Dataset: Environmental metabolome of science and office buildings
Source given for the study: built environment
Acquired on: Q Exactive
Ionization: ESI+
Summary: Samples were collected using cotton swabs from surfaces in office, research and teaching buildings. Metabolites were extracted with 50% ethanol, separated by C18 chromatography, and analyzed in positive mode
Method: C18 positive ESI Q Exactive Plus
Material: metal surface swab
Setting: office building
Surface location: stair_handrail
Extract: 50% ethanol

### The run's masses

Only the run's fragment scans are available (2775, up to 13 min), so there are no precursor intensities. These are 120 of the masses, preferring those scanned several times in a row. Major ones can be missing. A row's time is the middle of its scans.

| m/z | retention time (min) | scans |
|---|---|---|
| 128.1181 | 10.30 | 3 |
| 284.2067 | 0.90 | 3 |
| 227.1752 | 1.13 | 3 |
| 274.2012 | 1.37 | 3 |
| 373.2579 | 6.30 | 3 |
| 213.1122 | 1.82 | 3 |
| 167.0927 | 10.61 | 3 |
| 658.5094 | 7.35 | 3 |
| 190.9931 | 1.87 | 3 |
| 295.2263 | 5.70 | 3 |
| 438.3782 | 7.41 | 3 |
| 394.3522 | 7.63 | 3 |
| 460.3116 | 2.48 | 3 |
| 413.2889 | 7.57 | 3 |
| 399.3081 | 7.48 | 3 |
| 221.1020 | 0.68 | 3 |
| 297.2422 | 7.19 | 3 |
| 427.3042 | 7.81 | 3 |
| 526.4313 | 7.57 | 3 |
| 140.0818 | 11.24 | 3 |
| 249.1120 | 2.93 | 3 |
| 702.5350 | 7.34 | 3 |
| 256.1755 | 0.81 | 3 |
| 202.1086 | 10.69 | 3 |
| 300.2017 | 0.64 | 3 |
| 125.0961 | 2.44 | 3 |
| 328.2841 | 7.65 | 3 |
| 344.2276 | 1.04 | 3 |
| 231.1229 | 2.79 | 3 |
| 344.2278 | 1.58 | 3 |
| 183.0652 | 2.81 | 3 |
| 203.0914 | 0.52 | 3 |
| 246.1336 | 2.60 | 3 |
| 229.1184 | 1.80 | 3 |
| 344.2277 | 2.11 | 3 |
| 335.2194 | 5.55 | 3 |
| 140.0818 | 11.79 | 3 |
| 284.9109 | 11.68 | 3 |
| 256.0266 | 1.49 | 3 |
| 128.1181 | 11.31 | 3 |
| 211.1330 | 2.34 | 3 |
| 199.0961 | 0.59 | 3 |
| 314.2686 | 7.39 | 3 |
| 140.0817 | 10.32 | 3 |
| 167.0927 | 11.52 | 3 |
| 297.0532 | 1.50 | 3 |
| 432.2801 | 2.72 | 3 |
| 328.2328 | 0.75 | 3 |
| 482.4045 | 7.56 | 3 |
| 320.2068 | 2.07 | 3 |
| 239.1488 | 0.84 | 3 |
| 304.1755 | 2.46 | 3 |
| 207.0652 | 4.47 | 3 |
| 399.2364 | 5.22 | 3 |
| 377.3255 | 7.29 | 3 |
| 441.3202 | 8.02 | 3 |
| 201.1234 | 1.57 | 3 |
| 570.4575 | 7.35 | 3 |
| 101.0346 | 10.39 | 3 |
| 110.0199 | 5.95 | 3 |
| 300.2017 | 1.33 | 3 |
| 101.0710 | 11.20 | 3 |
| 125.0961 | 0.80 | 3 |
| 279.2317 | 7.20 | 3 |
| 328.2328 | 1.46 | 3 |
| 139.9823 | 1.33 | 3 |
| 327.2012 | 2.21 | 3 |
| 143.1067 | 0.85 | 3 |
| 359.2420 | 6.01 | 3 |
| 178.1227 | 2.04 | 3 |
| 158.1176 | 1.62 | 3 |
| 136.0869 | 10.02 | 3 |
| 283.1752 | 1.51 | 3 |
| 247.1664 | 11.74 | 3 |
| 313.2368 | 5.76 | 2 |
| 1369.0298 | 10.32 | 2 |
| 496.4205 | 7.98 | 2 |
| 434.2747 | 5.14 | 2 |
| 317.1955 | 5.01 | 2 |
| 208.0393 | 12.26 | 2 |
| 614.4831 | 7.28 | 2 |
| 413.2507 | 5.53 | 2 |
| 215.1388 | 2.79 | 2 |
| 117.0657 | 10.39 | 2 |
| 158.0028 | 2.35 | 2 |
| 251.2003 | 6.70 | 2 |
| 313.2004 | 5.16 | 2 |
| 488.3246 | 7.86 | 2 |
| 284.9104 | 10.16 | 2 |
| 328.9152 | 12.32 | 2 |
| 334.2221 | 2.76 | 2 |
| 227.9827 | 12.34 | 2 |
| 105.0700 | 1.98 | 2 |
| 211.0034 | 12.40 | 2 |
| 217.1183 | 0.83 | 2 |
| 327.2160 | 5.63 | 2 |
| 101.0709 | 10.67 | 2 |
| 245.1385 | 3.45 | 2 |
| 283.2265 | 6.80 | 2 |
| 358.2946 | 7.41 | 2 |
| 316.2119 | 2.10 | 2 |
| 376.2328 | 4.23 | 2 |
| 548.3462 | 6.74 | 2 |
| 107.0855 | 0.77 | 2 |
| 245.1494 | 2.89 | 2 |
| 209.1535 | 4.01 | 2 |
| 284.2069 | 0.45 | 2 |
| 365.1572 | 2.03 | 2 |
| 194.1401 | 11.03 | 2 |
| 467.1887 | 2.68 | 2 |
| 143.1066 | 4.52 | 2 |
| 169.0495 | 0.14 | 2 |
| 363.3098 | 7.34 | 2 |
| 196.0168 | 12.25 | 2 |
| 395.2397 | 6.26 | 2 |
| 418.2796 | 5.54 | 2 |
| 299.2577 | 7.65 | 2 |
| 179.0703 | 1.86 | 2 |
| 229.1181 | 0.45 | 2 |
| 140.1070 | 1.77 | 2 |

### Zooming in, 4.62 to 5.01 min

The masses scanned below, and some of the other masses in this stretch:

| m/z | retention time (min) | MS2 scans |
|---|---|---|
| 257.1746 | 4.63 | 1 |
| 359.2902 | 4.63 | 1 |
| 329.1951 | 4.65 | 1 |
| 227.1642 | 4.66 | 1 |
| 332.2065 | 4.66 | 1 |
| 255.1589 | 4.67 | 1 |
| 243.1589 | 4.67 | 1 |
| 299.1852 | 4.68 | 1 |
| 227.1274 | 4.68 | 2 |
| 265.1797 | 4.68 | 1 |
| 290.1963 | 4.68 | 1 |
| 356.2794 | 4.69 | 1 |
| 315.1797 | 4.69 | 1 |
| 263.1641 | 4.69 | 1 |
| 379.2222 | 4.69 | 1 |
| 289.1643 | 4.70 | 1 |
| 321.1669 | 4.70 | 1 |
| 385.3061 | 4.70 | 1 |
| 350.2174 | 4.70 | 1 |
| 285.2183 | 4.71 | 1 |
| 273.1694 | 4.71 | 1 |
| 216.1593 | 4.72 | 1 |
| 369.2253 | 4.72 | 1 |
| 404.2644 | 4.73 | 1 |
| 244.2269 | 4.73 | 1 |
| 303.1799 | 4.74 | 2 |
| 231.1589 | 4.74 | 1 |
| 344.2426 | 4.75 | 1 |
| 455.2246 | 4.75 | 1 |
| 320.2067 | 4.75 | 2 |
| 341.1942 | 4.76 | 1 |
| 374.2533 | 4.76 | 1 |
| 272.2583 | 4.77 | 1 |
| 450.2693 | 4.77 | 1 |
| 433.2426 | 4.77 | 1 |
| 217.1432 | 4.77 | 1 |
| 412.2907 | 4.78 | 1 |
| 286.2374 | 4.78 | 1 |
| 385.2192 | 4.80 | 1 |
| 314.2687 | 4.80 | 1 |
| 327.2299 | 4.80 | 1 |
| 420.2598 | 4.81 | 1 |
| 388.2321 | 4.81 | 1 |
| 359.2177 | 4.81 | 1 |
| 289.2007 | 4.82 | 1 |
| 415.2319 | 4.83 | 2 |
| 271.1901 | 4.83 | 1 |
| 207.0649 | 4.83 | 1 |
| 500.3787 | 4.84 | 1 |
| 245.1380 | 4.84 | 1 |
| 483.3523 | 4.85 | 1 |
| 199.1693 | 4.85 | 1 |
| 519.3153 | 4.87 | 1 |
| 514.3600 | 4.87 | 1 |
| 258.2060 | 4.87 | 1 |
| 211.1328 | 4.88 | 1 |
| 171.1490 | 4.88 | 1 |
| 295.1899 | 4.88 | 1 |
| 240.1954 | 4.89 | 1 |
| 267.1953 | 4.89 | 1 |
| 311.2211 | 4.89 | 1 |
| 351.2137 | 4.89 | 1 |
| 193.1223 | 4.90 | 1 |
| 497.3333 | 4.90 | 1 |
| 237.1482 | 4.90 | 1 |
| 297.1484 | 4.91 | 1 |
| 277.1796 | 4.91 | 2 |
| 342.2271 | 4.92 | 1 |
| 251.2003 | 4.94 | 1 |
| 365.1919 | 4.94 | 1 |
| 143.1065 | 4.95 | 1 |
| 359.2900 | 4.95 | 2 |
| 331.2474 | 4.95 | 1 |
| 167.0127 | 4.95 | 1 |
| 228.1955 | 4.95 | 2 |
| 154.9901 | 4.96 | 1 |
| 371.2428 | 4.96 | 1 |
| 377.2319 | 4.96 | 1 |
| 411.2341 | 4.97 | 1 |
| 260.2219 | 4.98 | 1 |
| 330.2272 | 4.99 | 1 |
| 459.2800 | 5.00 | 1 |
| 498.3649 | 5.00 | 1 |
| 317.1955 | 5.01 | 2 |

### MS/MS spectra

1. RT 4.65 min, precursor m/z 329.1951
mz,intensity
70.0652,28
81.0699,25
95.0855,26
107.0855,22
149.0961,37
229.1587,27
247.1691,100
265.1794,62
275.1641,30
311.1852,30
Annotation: Formula only (level 4): ion C17H29O6+; adduct uncertain.
Peak formulas, by exact mass:
- 81.0699 = C6H9+
- 95.0855 = C7H11+
- 107.0855 = C8H11+
- 149.0961 = C10H13O+ loss of C7H16O5
- 229.1587 = C16H21O+
- 247.1691 = C16H23O2+
- 265.1794 = C16H25O3+ loss of CH2O2 + H2O
- 275.1641 = C17H23O3+ loss of 3 H2O
- 311.1852 = C17H27O5+ loss of H2O

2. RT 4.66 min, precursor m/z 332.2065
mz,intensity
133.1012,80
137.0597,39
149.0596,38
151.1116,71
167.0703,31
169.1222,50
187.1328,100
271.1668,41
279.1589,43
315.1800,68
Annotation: Ion C16H30NO6+, likely [M+NH4]+ of C16H26O6; structure open.
Peak formulas, by exact mass:
- 133.1012 = C10H13+
- 137.0597 = C8H9O2+
- 149.0596 = C9H9O2+
- 151.1116 = C10H15O+ loss of C6H15NO5
- 167.0703 = C9H11O3+
- 169.1222 = C10H17O2+ loss of C6H13NO4
- 187.1328 = C10H19O3+ loss of C6H11NO3
- 279.1589 = C16H23O4+ loss of 2 H2O + NH3
- 315.1800 = C16H27O6+ loss of NH3

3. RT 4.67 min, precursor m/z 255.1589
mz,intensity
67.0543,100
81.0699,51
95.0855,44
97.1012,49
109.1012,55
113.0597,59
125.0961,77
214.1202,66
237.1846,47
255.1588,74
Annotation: The ion is C14H23O4+.
Peak formulas, by exact mass:
- 67.0543 = C5H7+ loss of C9H16O4
- 81.0699 = C6H9+ loss of C8H14O4
- 95.0855 = C7H11+ loss of C7H12O4
- 97.1012 = C7H13+ loss of C7H10O4
- 109.1012 = C8H13+ loss of C6H10O4
- 113.0597 = C6H9O2+ loss of C8H14O2
- 125.0961 = C8H13O+ loss of C6H10O3
- 255.1588 = C14H23O4+ precursor

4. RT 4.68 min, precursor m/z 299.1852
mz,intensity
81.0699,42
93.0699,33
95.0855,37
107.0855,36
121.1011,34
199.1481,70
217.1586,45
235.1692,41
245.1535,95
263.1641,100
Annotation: The ion is C16H27O5+.
Peak formulas, by exact mass:
- 81.0699 = C6H9+
- 93.0699 = C7H9+
- 95.0855 = C7H11+
- 107.0855 = C8H11+ loss of C8H16O5
- 121.1011 = C9H13+ loss of C7H14O5
- 199.1481 = C15H19+
- 217.1586 = C15H21O+
- 235.1692 = C15H23O2+ loss of CH2O2 + H2O
- 245.1535 = C16H21O2+ loss of 3 H2O
- 263.1641 = C16H23O3+ loss of 2 H2O

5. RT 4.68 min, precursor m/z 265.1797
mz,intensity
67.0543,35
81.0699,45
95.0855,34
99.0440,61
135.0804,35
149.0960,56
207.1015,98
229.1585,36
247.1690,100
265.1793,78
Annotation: The ion is C16H25O3+.
Peak formulas, by exact mass:
- 67.0543 = C5H7+ loss of C11H18O3
- 81.0699 = C6H9+ loss of C10H16O3
- 95.0855 = C7H11+ loss of C9H14O3
- 99.0440 = C5H7O2+ loss of C11H18O
- 135.0804 = C9H11O+ loss of C7H14O2
- 149.0960 = C10H13O+ loss of C6H12O2
- 207.1015 = C12H15O3+ loss of C4H10
- 229.1585 = C16H21O+ loss of 2 H2O
- 247.1690 = C16H23O2+ loss of H2O
- 265.1793 = C16H25O3+ precursor

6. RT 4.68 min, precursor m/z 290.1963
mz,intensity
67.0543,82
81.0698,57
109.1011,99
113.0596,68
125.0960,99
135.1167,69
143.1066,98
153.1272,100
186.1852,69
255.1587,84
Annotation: Ion formula probably C14H28NO5+.
Peak formulas, by exact mass:
- 67.0543 = C5H7+
- 81.0698 = C6H9+
- 109.1011 = C8H13+ loss of C6H15NO5
- 113.0596 = C6H9O2+ loss of C8H19NO3
- 125.0960 = C8H13O+ loss of C6H15NO4
- 135.1167 = C10H15+
- 143.1066 = C8H15O2+ loss of C6H13NO3
- 153.1272 = C10H17O+ loss of C4H11NO4
- 186.1852 = C11H24NO+ loss of C3H4O4
- 255.1587 = C14H23O4+ loss of H2O + NH3

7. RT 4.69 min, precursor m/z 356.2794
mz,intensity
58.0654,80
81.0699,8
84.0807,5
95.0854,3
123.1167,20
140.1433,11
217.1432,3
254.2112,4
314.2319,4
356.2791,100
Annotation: The ion is C20H38NO4+. Class: Fatty Acyls.
Peak formulas, by exact mass:
- 58.0654 = C3H8N+
- 81.0699 = C6H9+
- 84.0807 = C5H10N+
- 123.1167 = C9H15+
- 140.1433 = C9H18N+
- 254.2112 = C15H28NO2+ loss of C5H10O2
- 314.2319 = C17H32NO4+ loss of C3H6
- 356.2791 = C20H38NO4+ precursor

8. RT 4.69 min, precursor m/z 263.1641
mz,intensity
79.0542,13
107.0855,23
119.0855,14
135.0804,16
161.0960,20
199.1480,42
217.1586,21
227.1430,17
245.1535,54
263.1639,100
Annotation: The ion is C16H23O3+.
Peak formulas, by exact mass:
- 79.0542 = C6H7+ loss of C10H16O3
- 107.0855 = C8H11+ loss of C8H12O3
- 119.0855 = C9H11+ loss of C7H12O3
- 135.0804 = C9H11O+ loss of C7H12O2
- 161.0960 = C11H13O+ loss of C5H10O2
- 199.1480 = C15H19+ loss of CH2O2 + H2O
- 217.1586 = C15H21O+ loss of CH2O2
- 227.1430 = C16H19O+ loss of 2 H2O
- 245.1535 = C16H21O2+ loss of H2O
- 263.1639 = C16H23O3+ precursor

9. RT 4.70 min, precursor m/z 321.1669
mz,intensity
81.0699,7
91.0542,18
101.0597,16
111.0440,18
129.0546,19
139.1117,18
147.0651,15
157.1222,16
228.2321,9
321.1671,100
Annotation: The ion is C16H26NaO5+. This ion alone may not settle the call.
Peak formulas, by exact mass:
- 81.0699 = C6H9+
- 91.0542 = C7H7+
- 101.0597 = C5H9O2+
- 111.0440 = C6H7O2+
- 129.0546 = C6H9O3+ loss of C10H17NaO2
- 139.1117 = C9H15O+ loss of C7H11NaO4
- 147.0651 = C6H11O4+ loss of C10H15NaO
- 157.1222 = C9H17O2+ loss of C7H9NaO3
- 321.1671 = C16H26NaO5+ precursor

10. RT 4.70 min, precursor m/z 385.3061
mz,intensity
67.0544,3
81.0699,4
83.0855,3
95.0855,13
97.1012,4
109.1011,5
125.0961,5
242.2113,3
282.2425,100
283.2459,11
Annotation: Ion C21H41N2O4+, likely [M+H]+ of C21H40N2O4; structure open. Class: Carboxylic acids and derivatives.
Peak formulas, by exact mass:
- 81.0699 = C6H9+
- 95.0855 = C7H11+
- 97.1012 = C7H13+
- 109.1011 = C8H13+
- 125.0961 = C8H13O+
- 282.2425 = C17H32NO2+ loss of C4H9NO2

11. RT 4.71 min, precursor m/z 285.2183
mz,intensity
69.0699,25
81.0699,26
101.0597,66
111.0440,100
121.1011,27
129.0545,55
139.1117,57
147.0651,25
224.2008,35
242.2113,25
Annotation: Fragments with one fitting formula: 139.1117 C9H15O+, 129.0545 C6H9O3+, 121.1011 C9H13+, 111.0440 C6H7O2+, 101.0597 C5H9O2+, 81.0699 C6H9+, 69.0699 C5H9+. Formula: undetermined. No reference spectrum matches.

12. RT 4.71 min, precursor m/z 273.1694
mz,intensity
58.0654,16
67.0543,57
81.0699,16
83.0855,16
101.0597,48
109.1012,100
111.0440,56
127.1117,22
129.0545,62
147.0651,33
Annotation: Ion formula probably C14H25O5+.
Peak formulas, by exact mass:
- 67.0543 = C5H7+
- 81.0699 = C6H9+ loss of C8H16O5
- 83.0855 = C6H11+ loss of C8H14O5
- 101.0597 = C5H9O2+ loss of C9H16O3
- 109.1012 = C8H13+ loss of C6H12O5
- 111.0440 = C6H7O2+ loss of C8H18O3
- 127.1117 = C8H15O+ loss of C6H10O4
- 129.0545 = C6H9O3+ loss of C8H16O2
- 147.0651 = C6H11O4+ loss of C8H14O

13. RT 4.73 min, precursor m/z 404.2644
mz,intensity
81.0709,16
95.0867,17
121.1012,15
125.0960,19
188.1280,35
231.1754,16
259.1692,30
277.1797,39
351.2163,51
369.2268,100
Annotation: Ion formula probably C20H38NO7+.
Peak formulas, by exact mass:
- 121.1012 = C9H13+
- 125.0960 = C8H13O+
- 188.1280 = C9H18NO3+
- 259.1692 = C17H23O2+
- 277.1797 = C17H25O3+
- 351.2163 = C20H31O5+ loss of 2 H2O + NH3
- 369.2268 = C20H33O6+ loss of H2O + NH3

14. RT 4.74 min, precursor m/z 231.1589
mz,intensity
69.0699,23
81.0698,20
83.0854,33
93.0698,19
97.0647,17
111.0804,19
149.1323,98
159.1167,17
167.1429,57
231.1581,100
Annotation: Ion C12H23O4+, likely [M+H]+ of C12H22O4; structure open.
Peak formulas, by exact mass:
- 69.0699 = C5H9+ loss of C7H14O4
- 81.0698 = C6H9+ loss of C6H14O4
- 83.0854 = C6H11+ loss of C6H12O4
- 93.0698 = C7H9+
- 97.0647 = C6H9O+ loss of C6H14O3
- 111.0804 = C7H11O+ loss of C5H12O3
- 149.1323 = C11H17+
- 159.1167 = C12H15+
- 167.1429 = C11H19O+ loss of CH2O2 + H2O
- 231.1581 = C12H23O4+ precursor
Structure candidates for C12H22O4 [M+H]+, most likely first:
- Dodecanedioic acid, O=C(O)CCCCCCCCCCC(=O)O, p=40%
- something else, p=60%

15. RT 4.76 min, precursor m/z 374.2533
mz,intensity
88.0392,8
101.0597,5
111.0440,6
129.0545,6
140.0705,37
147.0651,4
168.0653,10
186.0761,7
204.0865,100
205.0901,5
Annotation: Ion formula probably C19H36NO6+. This scan alone may not settle the call.
Peak formulas, by exact mass:
- 88.0392 = C3H6NO2+
- 101.0597 = C5H9O2+
- 111.0440 = C6H7O2+
- 129.0545 = C6H9O3+
- 140.0705 = C7H10NO2+
- 147.0651 = C6H11O4+
- 168.0653 = C8H10NO3+
- 186.0761 = C8H12NO4+ loss of C11H24O2
- 204.0865 = C8H14NO5+ loss of C11H22O

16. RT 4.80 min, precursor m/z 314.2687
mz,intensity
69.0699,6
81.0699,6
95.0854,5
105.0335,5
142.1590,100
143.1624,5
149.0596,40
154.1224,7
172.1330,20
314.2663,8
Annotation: The ion is C18H36NO3+.
Peak formulas, by exact mass:
- 69.0699 = C5H9+
- 81.0699 = C6H9+
- 95.0854 = C7H11+
- 105.0335 = C7H5O+
- 142.1590 = C9H20N+ loss of C9H16O3
- 154.1224 = C9H16NO+ loss of C9H20O2
- 172.1330 = C9H18NO2+ loss of C9H18O
- 314.2663 = C18H36NO3+ precursor

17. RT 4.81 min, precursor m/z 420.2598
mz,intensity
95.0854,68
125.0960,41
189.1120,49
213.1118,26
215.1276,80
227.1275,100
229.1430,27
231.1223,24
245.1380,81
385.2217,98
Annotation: Ion formula probably C20H38NO8+.
Peak formulas, by exact mass:
- 95.0854 = C7H11+
- 125.0960 = C8H13O+
- 189.1120 = C9H17O4+
- 213.1118 = C11H17O4+
- 215.1276 = C11H19O4+
- 227.1275 = C12H19O4+ loss of C8H19NO4
- 229.1430 = C12H21O4+ loss of C8H17NO4
- 231.1223 = C11H19O5+ loss of C9H19NO3
- 245.1380 = C12H21O5+ loss of C8H17NO3
- 385.2217 = C20H33O7+ loss of H2O + NH3

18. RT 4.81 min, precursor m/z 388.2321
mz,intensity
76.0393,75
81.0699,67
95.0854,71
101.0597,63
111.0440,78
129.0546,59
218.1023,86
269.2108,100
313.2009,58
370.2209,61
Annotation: Ion C19H34NO7+, likely [M+H]+ of C19H33NO7; structure open.
Peak formulas, by exact mass:
- 76.0393 = C2H6NO2+
- 81.0699 = C6H9+
- 95.0854 = C7H11+
- 101.0597 = C5H9O2+
- 111.0440 = C6H7O2+
- 129.0546 = C6H9O3+
- 218.1023 = C9H16NO5+ loss of C10H18O2
- 269.2108 = C16H29O3+ loss of C3H5NO4
- 313.2009 = C17H29O5+ loss of C2H5NO2
- 370.2209 = C19H32NO6+ loss of H2O
Structure candidates for C19H33NO7 [M+H]+, most likely first:
- O=C(O)CCCCC(=O)OCCCCCCCCCCC(=O)NCC(=O)O (in silico), p=15%
- something else, p=85%

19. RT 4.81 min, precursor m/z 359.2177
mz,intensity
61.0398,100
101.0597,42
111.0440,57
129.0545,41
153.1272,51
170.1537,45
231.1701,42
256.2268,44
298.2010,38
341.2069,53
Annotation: Ion formula probably C17H31N2O6+. This spectrum alone may not be enough to confirm it.
Peak formulas, by exact mass:
- 101.0597 = C5H9O2+
- 111.0440 = C6H7O2+
- 129.0545 = C6H9O3+
- 153.1272 = C10H17O+
- 170.1537 = C10H20NO+ loss of C7H11NO5
- 231.1701 = C11H23N2O3+ loss of C6H8O3
- 256.2268 = C15H30NO2+ loss of C2HNO4
- 298.2010 = C16H28NO4+ loss of CH3NO2
- 341.2069 = C17H29N2O5+ loss of H2O

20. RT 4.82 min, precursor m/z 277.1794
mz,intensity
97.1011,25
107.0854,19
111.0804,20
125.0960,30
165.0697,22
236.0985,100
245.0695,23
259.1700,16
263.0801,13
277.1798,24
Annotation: The ion is C17H25O3+.
Peak formulas, by exact mass:
- 97.1011 = C7H13+ loss of C10H12O3
- 107.0854 = C8H11+ loss of C9H14O3
- 111.0804 = C7H11O+ loss of C10H14O2
- 125.0960 = C8H13O+ loss of C9H12O2
- 259.1700 = C17H23O2+ loss of H2O
- 277.1798 = C17H25O3+ precursor
Structure candidates for C17H24O3 [M+H]+, most likely first:
- 13-Keto-8(14)-Podocarpen-18-oic acid, CC1(C(=O)O)CCCC2(C)C3CCC(=O)C=C3CCC12, p=44%
- something else, p=56%

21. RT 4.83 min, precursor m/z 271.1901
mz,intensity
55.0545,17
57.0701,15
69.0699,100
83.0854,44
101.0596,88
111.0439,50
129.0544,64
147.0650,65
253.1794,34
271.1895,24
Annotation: The ion is C15H27O4+.
Peak formulas, by exact mass:
- 55.0545 = C4H7+
- 57.0701 = C4H9+
- 69.0699 = C5H9+
- 83.0854 = C6H11+ loss of C9H16O4
- 101.0596 = C5H9O2+ loss of C10H18O2
- 111.0439 = C6H7O2+ loss of C9H20O2
- 129.0544 = C6H9O3+ loss of C9H18O
- 147.0650 = C6H11O4+ loss of C9H16
- 253.1794 = C15H25O3+ loss of H2O
- 271.1895 = C15H27O4+ precursor

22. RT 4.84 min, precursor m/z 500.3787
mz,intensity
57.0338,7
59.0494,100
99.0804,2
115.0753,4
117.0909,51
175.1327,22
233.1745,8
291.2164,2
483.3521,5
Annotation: Likely PPG (8), CC(O)COC(C)COC(C)COC(C)COC(C)COC(C)COC(C)COC(C)CO (C24H50O9, [M+NH4]+).
Peak formulas, by exact mass:
- 57.0338 = C3H5O+
- 59.0494 = C3H7O+
- 117.0909 = C6H13O2+
- 175.1327 = C9H19O3+
- 233.1745 = C12H25O4+
- 483.3521 = C24H51O9+ loss of NH3
Structure candidates for C24H50O9 [M+NH4]+, most likely first:
- PPG (8), CC(O)COC(C)COC(C)COC(C)COC(C)COC(C)COC(C)COC(C)CO, p=72%
- CC(O)COC(C)COC(C)COC(C)COCC(C)OCC(C)OCC(C)OCC(C)O, p=6%
- something else, p=22%

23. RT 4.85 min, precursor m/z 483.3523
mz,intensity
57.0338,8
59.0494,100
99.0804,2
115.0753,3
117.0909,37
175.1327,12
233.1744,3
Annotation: Elutes with scan 22, and the two masses fit one molecule, C24H50O9, as [M+NH4]+ there and [M+H]+ here. [M+H]+, C24H50O9, C(OC(C)COC(C)COC(C)COC(C)COC(C)COC(C)COC(C)CO)C(C)O, PPG (8) [level 2].
Peak formulas, by exact mass:
- 57.0338 = C3H5O+
- 59.0494 = C3H7O+
- 99.0804 = C6H11O+
- 115.0753 = C6H11O2+
- 117.0909 = C6H13O2+
- 175.1327 = C9H19O3+
- 233.1744 = C12H25O4+

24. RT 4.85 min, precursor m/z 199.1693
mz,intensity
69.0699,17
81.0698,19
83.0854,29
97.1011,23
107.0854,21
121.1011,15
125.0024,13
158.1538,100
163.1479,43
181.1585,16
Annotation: The ion is C12H23O2+.
Peak formulas, by exact mass:
- 69.0699 = C5H9+ loss of C7H14O2
- 81.0698 = C6H9+ loss of C6H14O2
- 83.0854 = C6H11+ loss of C6H12O2
- 97.1011 = C7H13+ loss of C5H10O2
- 107.0854 = C8H11+
- 121.1011 = C9H13+
- 163.1479 = C12H19+ loss of 2 H2O
- 181.1585 = C12H21O+ loss of H2O

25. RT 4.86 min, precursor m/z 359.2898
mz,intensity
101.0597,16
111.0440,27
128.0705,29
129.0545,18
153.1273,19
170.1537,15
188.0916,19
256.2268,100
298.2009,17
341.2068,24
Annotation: Ion C19H39N2O4+, likely [M+H]+ of C19H38N2O4; structure open. This scan alone may not settle the call.
Peak formulas, by exact mass:
- 101.0597 = C5H9O2+
- 111.0440 = C6H7O2+
- 128.0705 = C6H10NO2+
- 129.0545 = C6H9O3+
- 153.1273 = C10H17O+
- 170.1537 = C10H20NO+ loss of C9H19NO3
- 188.0916 = C8H14NO4+ loss of C11H25N
- 256.2268 = C15H30NO2+ loss of C4H9NO2

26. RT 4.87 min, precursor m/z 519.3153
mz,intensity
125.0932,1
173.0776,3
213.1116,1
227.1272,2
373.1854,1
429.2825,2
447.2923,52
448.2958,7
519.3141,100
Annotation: Ion C24H48NaO10+, likely [M+Na]+ of C24H48O10; structure open. Class: Carboxylic acids and derivatives.
Peak formulas, by exact mass:
- 173.0776 = C6H14NaO4+
- 447.2923 = C21H44NaO8+ loss of C3H4O2
- 519.3141 = C24H48NaO10+ precursor
Structure candidates for C24H48O10 [M+Na]+, most likely first:
- CC(O)COC(C)COC(C)COC(C)COC(C)COC(C)COC(C)COCCC(=O)O, p=22%
- CC(O)COC(C)COC(C)COC(C)COC(C)COC(C)COC(C)COC(C)C(=O)O (in silico), p=4%
- CCCCCCCOCCOCCOCCOCCOCCOCCOCCOCCC(=O)O, p=3%
- CC(CO)OCC(C)OCC(C)OCC(C)OCC(C)OCC(C)OCC(C)OCCC(=O)O (in silico), p=3%
- something else, p=68%

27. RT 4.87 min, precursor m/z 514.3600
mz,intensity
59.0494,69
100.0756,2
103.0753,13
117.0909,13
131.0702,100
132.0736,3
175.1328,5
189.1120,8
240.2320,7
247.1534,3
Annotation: Elutes with scan 26, and together they fit one molecule, C24H48O10, as [M+Na]+ there and [M+NH4]+ here. That would make the ion C24H52NO10+.
Peak formulas, by exact mass:
- 59.0494 = C3H7O+
- 103.0753 = C5H11O2+
- 117.0909 = C6H13O2+
- 131.0702 = C6H11O3+
- 175.1328 = C9H19O3+
- 189.1120 = C9H17O4+
- 240.2320 = C15H30NO+
Structure candidates for C24H48O10 [M+NH4]+, most likely first:
- CC(O)COC(C)COC(C)COC(C)COC(C)COC(C)COC(C)COC(C)C(=O)O (in silico), p=16%
- CC(O)COC(C)COC(C)COC(C)C(=O)OC(C)COC(C)COC(C)COC(C)CO, p=8%
- CC(O)COC(C)COC(C)COC(C)COC(C)COC(C)COC(C)COCCC(=O)O, p=4%
- something else, p=72%

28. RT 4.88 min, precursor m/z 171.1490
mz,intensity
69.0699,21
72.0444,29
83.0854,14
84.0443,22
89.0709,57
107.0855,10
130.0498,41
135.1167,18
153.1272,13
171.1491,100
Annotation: Ion C9H19N2O+, likely [M+H]+ of C9H18N2O; structure open.
Peak formulas, by exact mass:
- 69.0699 = C5H9+ loss of C4H10N2O
- 72.0444 = C3H6NO+ loss of C6H13N
- 83.0854 = C6H11+ loss of C3H8N2O
- 84.0443 = C4H6NO+ loss of C5H13N
- 89.0709 = C3H9N2O+ loss of C6H10
- 107.0855 = C8H11+
- 171.1491 = C9H19N2O+ precursor
Structure candidates for C9H18N2O [M+H]+, most likely first:
- 3-Cyclohexyl-1,1-dimethylurea, CN(C)C(=O)NC1CCCCC1, p=14%
- something else, p=86%

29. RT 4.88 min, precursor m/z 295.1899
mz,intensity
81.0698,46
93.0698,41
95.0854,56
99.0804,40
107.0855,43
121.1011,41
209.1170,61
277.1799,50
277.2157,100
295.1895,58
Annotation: The ion is C17H27O4+.
Peak formulas, by exact mass:
- 81.0698 = C6H9+
- 93.0698 = C7H9+
- 95.0854 = C7H11+
- 99.0804 = C6H11O+ loss of C11H16O3
- 107.0855 = C8H11+ loss of C9H16O4
- 121.1011 = C9H13+ loss of C8H14O4
- 209.1170 = C12H17O3+ loss of C5H10O
- 277.1799 = C17H25O3+ loss of H2O
- 295.1895 = C17H27O4+ precursor

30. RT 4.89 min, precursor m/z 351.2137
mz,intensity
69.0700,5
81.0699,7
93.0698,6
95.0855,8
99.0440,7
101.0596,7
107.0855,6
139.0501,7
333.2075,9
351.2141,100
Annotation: Ion C18H32NaO5+, likely [M+Na]+ of C18H32O5; structure open. This ion alone may not settle the call.
Peak formulas, by exact mass:
- 69.0700 = C5H9+
- 81.0699 = C6H9+
- 93.0698 = C7H9+
- 95.0855 = C7H11+
- 99.0440 = C5H7O2+
- 101.0596 = C5H9O2+
- 107.0855 = C8H11+
- 351.2141 = C18H32NaO5+ precursor

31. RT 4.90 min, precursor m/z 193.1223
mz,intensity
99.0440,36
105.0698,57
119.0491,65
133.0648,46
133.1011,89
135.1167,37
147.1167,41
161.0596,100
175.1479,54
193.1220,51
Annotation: The ion is C12H17O2+.
Peak formulas, by exact mass:
- 99.0440 = C5H7O2+ loss of C7H10
- 105.0698 = C8H9+ loss of C4H8O2
- 119.0491 = C8H7O+ loss of C4H10O
- 133.0648 = C9H9O+ loss of C3H8O
- 133.1011 = C10H13+ loss of C2H4O2
- 135.1167 = C10H15+ loss of C2H2O2
- 147.1167 = C11H15+ loss of CH2O2
- 193.1220 = C12H17O2+ precursor

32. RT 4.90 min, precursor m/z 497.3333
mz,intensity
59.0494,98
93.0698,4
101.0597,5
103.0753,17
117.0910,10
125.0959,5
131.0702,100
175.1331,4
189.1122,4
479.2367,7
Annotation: Comes out with scan 26, and together they fit one molecule, C24H48O10, as [M+Na]+ there and [M+H]+ here. So this ion is probably C24H49O10+.
Peak formulas, by exact mass:
- 59.0494 = C3H7O+
- 93.0698 = C7H9+
- 101.0597 = C5H9O2+
- 103.0753 = C5H11O2+
- 117.0910 = C6H13O2+
- 125.0959 = C8H13O+
- 131.0702 = C6H11O3+
- 189.1122 = C9H17O4+
Structure candidates for C24H48O10 [M+H]+, most likely first:
- CC(O)COC(C)COC(C)COC(C)COC(C)COC(C)COC(C)COC(C)C(=O)O (in silico), p=13%
- CC(O)COC(C)COC(C)COC(C)C(=O)OC(C)COC(C)COC(C)COC(C)CO, p=4%
- CC(O)COC(C)COC(C)COC(C)COC(C)COC(C)COC(C)COCCC(=O)O, p=3%
- something else, p=80%

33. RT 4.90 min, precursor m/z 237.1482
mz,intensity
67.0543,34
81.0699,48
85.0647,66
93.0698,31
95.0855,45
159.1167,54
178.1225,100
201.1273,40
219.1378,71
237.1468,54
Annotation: Precursor loses H2O to 219.1378, 2 H2O to 201.1273. Fragments with one fitting formula: 159.1167 C12H15+, 95.0855 C7H11+, 93.0698 C7H9+, 85.0647 C5H9O+, 81.0699 C6H9+, 67.0543 C5H7+. Formula: undetermined. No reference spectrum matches.

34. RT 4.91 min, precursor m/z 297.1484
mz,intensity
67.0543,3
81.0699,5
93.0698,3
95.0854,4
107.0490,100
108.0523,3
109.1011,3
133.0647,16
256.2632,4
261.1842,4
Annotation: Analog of 1,7-bis(4-hydroxyphenyl)heptan-3-one (O=C(CCCCc1ccc(O)cc1)CCc1ccc(O)cc1); mass difference -2.0157, -H2. That gives C19H20O3 ([M+H]+). The scaffold is a hypothesis.
Peak formulas, by exact mass:
- 67.0543 = C5H7+
- 81.0699 = C6H9+
- 93.0698 = C7H9+
- 95.0854 = C7H11+
- 107.0490 = C7H7O+ loss of C12H14O2
- 109.1011 = C8H13+ loss of C11H8O3
- 133.0647 = C9H9O+ loss of C10H12O2

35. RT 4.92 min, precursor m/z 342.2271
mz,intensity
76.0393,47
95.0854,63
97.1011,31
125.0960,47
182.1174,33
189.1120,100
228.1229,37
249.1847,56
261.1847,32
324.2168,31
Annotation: Tentatively the lipid FA 16:2;O2 amide of glycine (C18H31NO5, [M+H]+).
Peak formulas, by exact mass:
- 76.0393 = C2H6NO2+
- 95.0854 = C7H11+
- 97.1011 = C7H13+
- 125.0960 = C8H13O+
- 182.1174 = C10H16NO2+ loss of C8H16O3
- 189.1120 = C9H17O4+ loss of C9H15NO
- 228.1229 = C11H18NO4+ loss of C7H14O
- 249.1847 = C16H25O2+ loss of C2H7NO3
- 261.1847 = C17H25O2+
- 324.2168 = C18H30NO4+ loss of H2O

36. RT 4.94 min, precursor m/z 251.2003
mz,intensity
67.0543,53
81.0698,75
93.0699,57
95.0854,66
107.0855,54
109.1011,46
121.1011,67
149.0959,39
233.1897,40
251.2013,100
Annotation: Ion C16H27O2+, likely [M+H]+ of C16H26O2; structure open.
Peak formulas, by exact mass:
- 67.0543 = C5H7+ loss of C11H20O2
- 81.0698 = C6H9+ loss of C10H18O2
- 93.0699 = C7H9+ loss of C9H18O2
- 95.0854 = C7H11+ loss of C9H16O2
- 107.0855 = C8H11+ loss of C8H16O2
- 109.1011 = C8H13+ loss of C8H14O2
- 121.1011 = C9H13+ loss of C7H14O2
- 149.0959 = C10H13O+ loss of C6H14O
- 233.1897 = C16H25O+ loss of H2O
- 251.2013 = C16H27O2+ precursor

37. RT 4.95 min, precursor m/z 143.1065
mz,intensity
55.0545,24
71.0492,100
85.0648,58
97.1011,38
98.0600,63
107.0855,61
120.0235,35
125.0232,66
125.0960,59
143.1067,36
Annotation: Precursor loses H2O to 125.0960, 2 H2O to 107.0855, CH2O2 to 97.1011. Fragments with one fitting formula: 125.0960 C8H13O+, 98.0600 C5H8NO+, 97.1011 C7H13+, 85.0648 C5H9O+, 71.0492 C4H7O+, 55.0545 C4H7+. Formula: undetermined. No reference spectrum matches.

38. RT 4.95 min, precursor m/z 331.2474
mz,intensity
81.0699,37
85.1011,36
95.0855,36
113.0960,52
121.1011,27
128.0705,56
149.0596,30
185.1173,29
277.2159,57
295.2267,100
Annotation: Ion C18H35O5+, likely [M+H]+ of C18H34O5; structure open.
Peak formulas, by exact mass:
- 81.0699 = C6H9+
- 85.1011 = C6H13+
- 95.0855 = C7H11+
- 113.0960 = C7H13O+
- 121.1011 = C9H13+
- 149.0596 = C9H9O2+
- 185.1173 = C10H17O3+ loss of C8H18O2
- 277.2159 = C18H29O2+ loss of 3 H2O
- 295.2267 = C18H31O3+ loss of 2 H2O

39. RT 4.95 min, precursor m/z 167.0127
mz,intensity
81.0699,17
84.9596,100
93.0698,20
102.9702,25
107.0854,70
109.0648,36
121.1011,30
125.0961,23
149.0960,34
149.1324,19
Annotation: Reads as inorganic or metal-containing ion. This scan alone may not settle the call.

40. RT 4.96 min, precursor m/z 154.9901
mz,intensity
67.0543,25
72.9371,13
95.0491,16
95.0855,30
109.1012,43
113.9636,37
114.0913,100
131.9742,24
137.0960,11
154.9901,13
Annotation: Probably not a sample metabolite as such: iron adduct ion, FeC4H7N2O+. This scan alone may not settle the call.

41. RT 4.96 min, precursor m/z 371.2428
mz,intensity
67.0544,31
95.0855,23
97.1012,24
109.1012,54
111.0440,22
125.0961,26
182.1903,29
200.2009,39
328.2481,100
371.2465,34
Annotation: Ion formula probably C20H35O6+. This scan alone may not settle the call.
Peak formulas, by exact mass:
- 67.0544 = C5H7+
- 95.0855 = C7H11+
- 97.1012 = C7H13+
- 109.1012 = C8H13+
- 111.0440 = C6H7O2+
- 125.0961 = C8H13O+
- 371.2465 = C20H35O6+ precursor

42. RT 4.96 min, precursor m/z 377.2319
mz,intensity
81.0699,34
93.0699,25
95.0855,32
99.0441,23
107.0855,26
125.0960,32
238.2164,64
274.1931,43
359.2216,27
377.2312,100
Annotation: Ion C22H33O5+, likely [M+H]+ of C22H32O5; structure open. This scan alone may not settle the call.
Peak formulas, by exact mass:
- 81.0699 = C6H9+
- 93.0699 = C7H9+
- 95.0855 = C7H11+
- 99.0441 = C5H7O2+
- 107.0855 = C8H11+
- 125.0960 = C8H13O+
- 274.1931 = C18H26O2+•
- 359.2216 = C22H31O4+ loss of H2O
- 377.2312 = C22H33O5+ precursor

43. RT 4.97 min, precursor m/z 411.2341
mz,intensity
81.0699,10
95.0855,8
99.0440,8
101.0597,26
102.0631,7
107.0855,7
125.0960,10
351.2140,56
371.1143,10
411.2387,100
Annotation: Precursor loses C2H4O2 to 351.2140. Fragments with one fitting formula: 125.0960 C8H13O+, 107.0855 C8H11+, 101.0597 C5H9O2+, 99.0440 C5H7O2+, 95.0855 C7H11+, 81.0699 C6H9+. Formula candidates: C20H36NaO7+, score 0.15. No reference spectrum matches.

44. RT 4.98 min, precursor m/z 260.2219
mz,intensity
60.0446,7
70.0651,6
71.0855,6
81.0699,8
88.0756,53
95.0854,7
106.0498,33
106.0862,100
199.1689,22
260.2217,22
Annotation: Likely N,N-bis(2-hydroxyethyl)decanamide, CCCCCCCCCC(=O)N(CCO)CCO (C14H29NO3, [M+H]+). Class: Fatty Acyls.
Peak formulas, by exact mass:
- 60.0446 = C2H6NO+
- 70.0651 = C4H8N+ loss of C10H22O3
- 71.0855 = C5H11+ loss of C9H19NO3
- 81.0699 = C6H9+
- 88.0756 = C4H10NO+ loss of C10H20O2
- 95.0854 = C7H11+
- 106.0498 = C3H8NO3+ loss of C11H22
- 106.0862 = C4H12NO2+ loss of C10H18O
- 199.1689 = C12H23O2+ loss of C2H7NO
- 260.2217 = C14H30NO3+ precursor
Structure candidates for C14H29NO3 [M+H]+, most likely first:
- N,N-bis(2-hydroxyethyl)decanamide, CCCCCCCCCC(=O)N(CCO)CCO, p=71%
- something else, p=29%

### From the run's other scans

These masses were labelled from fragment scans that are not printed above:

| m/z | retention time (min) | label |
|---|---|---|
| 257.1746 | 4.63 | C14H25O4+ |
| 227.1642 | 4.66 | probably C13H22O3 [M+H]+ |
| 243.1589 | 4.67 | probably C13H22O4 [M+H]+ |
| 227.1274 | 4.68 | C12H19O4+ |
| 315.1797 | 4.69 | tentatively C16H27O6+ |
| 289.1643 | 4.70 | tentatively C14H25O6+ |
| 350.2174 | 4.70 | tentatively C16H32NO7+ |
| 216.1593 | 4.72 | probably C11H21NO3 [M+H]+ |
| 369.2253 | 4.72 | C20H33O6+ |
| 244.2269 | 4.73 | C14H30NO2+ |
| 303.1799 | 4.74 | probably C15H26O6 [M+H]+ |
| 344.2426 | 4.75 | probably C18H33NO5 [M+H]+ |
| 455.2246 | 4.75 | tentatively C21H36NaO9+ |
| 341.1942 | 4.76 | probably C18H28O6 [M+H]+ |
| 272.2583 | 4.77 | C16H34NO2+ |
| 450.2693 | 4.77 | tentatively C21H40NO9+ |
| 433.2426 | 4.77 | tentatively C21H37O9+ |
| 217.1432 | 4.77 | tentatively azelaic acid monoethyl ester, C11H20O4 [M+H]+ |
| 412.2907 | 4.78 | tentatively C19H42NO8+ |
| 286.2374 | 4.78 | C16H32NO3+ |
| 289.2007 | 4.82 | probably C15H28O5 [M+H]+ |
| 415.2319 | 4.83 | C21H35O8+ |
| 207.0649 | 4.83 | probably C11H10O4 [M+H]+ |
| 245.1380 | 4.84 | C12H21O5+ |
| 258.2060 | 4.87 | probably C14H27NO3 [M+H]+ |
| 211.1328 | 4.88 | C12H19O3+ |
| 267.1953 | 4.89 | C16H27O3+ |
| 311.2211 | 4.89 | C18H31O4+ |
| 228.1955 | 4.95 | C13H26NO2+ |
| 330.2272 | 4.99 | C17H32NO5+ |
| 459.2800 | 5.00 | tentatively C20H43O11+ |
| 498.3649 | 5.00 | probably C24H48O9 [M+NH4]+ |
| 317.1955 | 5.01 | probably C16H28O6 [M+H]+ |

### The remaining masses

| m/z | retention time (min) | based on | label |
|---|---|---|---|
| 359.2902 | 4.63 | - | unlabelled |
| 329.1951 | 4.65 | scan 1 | C17H29O6+ |
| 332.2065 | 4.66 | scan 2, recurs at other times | probably C16H26O6 [M+NH4]+ (perhaps background, or a peak's tail) |
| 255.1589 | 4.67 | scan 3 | C14H23O4+ |
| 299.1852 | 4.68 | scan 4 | C16H27O5+ |
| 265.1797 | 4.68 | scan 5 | C16H25O3+ |
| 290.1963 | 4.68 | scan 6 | tentatively C14H28NO5+ |
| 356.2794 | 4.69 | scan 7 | C20H38NO4+ |
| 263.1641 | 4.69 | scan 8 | C16H23O3+ |
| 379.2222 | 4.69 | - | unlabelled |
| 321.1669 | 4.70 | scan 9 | probably C16H26NaO5+ |
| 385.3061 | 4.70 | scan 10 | probably C21H40N2O4 [M+H]+ |
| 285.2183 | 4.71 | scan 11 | unlabelled |
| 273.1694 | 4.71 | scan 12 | tentatively C14H25O5+ |
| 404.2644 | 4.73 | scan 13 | tentatively C20H38NO7+ |
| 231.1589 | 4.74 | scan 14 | probably C12H22O4 [M+H]+ |
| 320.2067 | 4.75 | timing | probably [M+NH4]+ of the molecule that gives 303.1799 (C15H26O6) |
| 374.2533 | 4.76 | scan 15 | tentatively C19H36NO6+ |
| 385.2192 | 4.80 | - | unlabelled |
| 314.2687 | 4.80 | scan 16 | C18H36NO3+ |
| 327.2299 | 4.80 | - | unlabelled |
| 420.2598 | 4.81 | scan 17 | tentatively C20H38NO8+ |
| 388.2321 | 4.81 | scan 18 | probably C19H33NO7 [M+H]+ |
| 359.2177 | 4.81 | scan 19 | tentatively C17H31N2O6+ |
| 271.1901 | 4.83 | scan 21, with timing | probably [M+H-H2O]+ of the molecule that gives 289.2007 (C15H28O5) |
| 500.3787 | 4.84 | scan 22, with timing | probably [M+NH4]+ of the molecule that gives 483.3523 (putatively PPG (8)), usually a lab contaminant |
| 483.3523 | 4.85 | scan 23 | putatively PPG (8), C24H50O9 [M+H]+, usually a lab contaminant |
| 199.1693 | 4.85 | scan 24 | C12H23O2+ |
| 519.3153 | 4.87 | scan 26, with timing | probably [M+Na]+ of the molecule that gives 514.3600 (C24H48O10) |
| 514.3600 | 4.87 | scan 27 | probably C24H48O10 [M+NH4]+ |
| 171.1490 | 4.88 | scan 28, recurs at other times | probably C9H18N2O [M+H]+ (perhaps background, or a peak's tail) |
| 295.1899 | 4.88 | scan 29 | C17H27O4+ |
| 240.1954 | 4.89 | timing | probably [M+H-H2O]+ of the molecule that gives 258.2060 (C14H27NO3) |
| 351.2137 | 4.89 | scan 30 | probably C18H32O5 [M+Na]+ |
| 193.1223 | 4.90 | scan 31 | C12H17O2+ |
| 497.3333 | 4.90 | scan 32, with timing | probably [M+H]+ of the molecule that gives 514.3600 (C24H48O10) |
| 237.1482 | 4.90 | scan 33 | unlabelled |
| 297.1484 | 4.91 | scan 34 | probably C19H20O3 [M+H]+ |
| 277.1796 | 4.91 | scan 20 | C17H25O3+ |
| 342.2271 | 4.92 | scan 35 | tentatively FA 16:2;O2 amide of glycine, C18H31NO5 [M+H]+ |
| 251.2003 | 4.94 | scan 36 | probably C16H26O2 [M+H]+ |
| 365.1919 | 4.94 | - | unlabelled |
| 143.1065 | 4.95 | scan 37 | unlabelled |
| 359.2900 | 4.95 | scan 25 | probably C19H38N2O4 [M+H]+ |
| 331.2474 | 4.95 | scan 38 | probably C18H34O5 [M+H]+ |
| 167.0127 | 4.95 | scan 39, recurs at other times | probably an inorganic or metal-containing ion (perhaps background, or a peak's tail) |
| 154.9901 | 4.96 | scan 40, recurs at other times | probably an iron adduct ion (perhaps background, or a peak's tail) |
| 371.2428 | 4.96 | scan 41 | tentatively C20H35O6+ |
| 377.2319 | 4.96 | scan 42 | probably C22H32O5 [M+H]+ |
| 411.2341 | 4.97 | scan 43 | unlabelled |
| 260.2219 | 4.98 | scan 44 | likely N,N-bis(2-hydroxyethyl)decanamide, C14H29NO3 [M+H]+, usually a lab contaminant |

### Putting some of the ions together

- At 4.74 min, 2 masses probably come from one molecule, C15H26O6: 303.1799 [M+H]+ and 320.2067 [M+NH4]+.
- At 4.82 min, 2 masses probably come from one molecule, C15H28O5: 289.2007 [M+H]+ and 271.1901 [M+H-H2O]+.
- At 4.85 min, 2 masses probably come from one molecule, putatively PPG (8) (C24H50O9), usually a lab contaminant: 483.3523 [M+H]+ and 500.3787 [M+NH4]+.
- At 4.87 min, 3 masses probably come from one molecule, C24H48O10: 514.3600 [M+NH4]+, 497.3333 [M+H]+ and 519.3153 [M+Na]+.
- At 4.87 min, 2 masses probably come from one molecule, C14H27NO3: 258.2060 [M+H]+ and 240.1954 [M+H-H2O]+.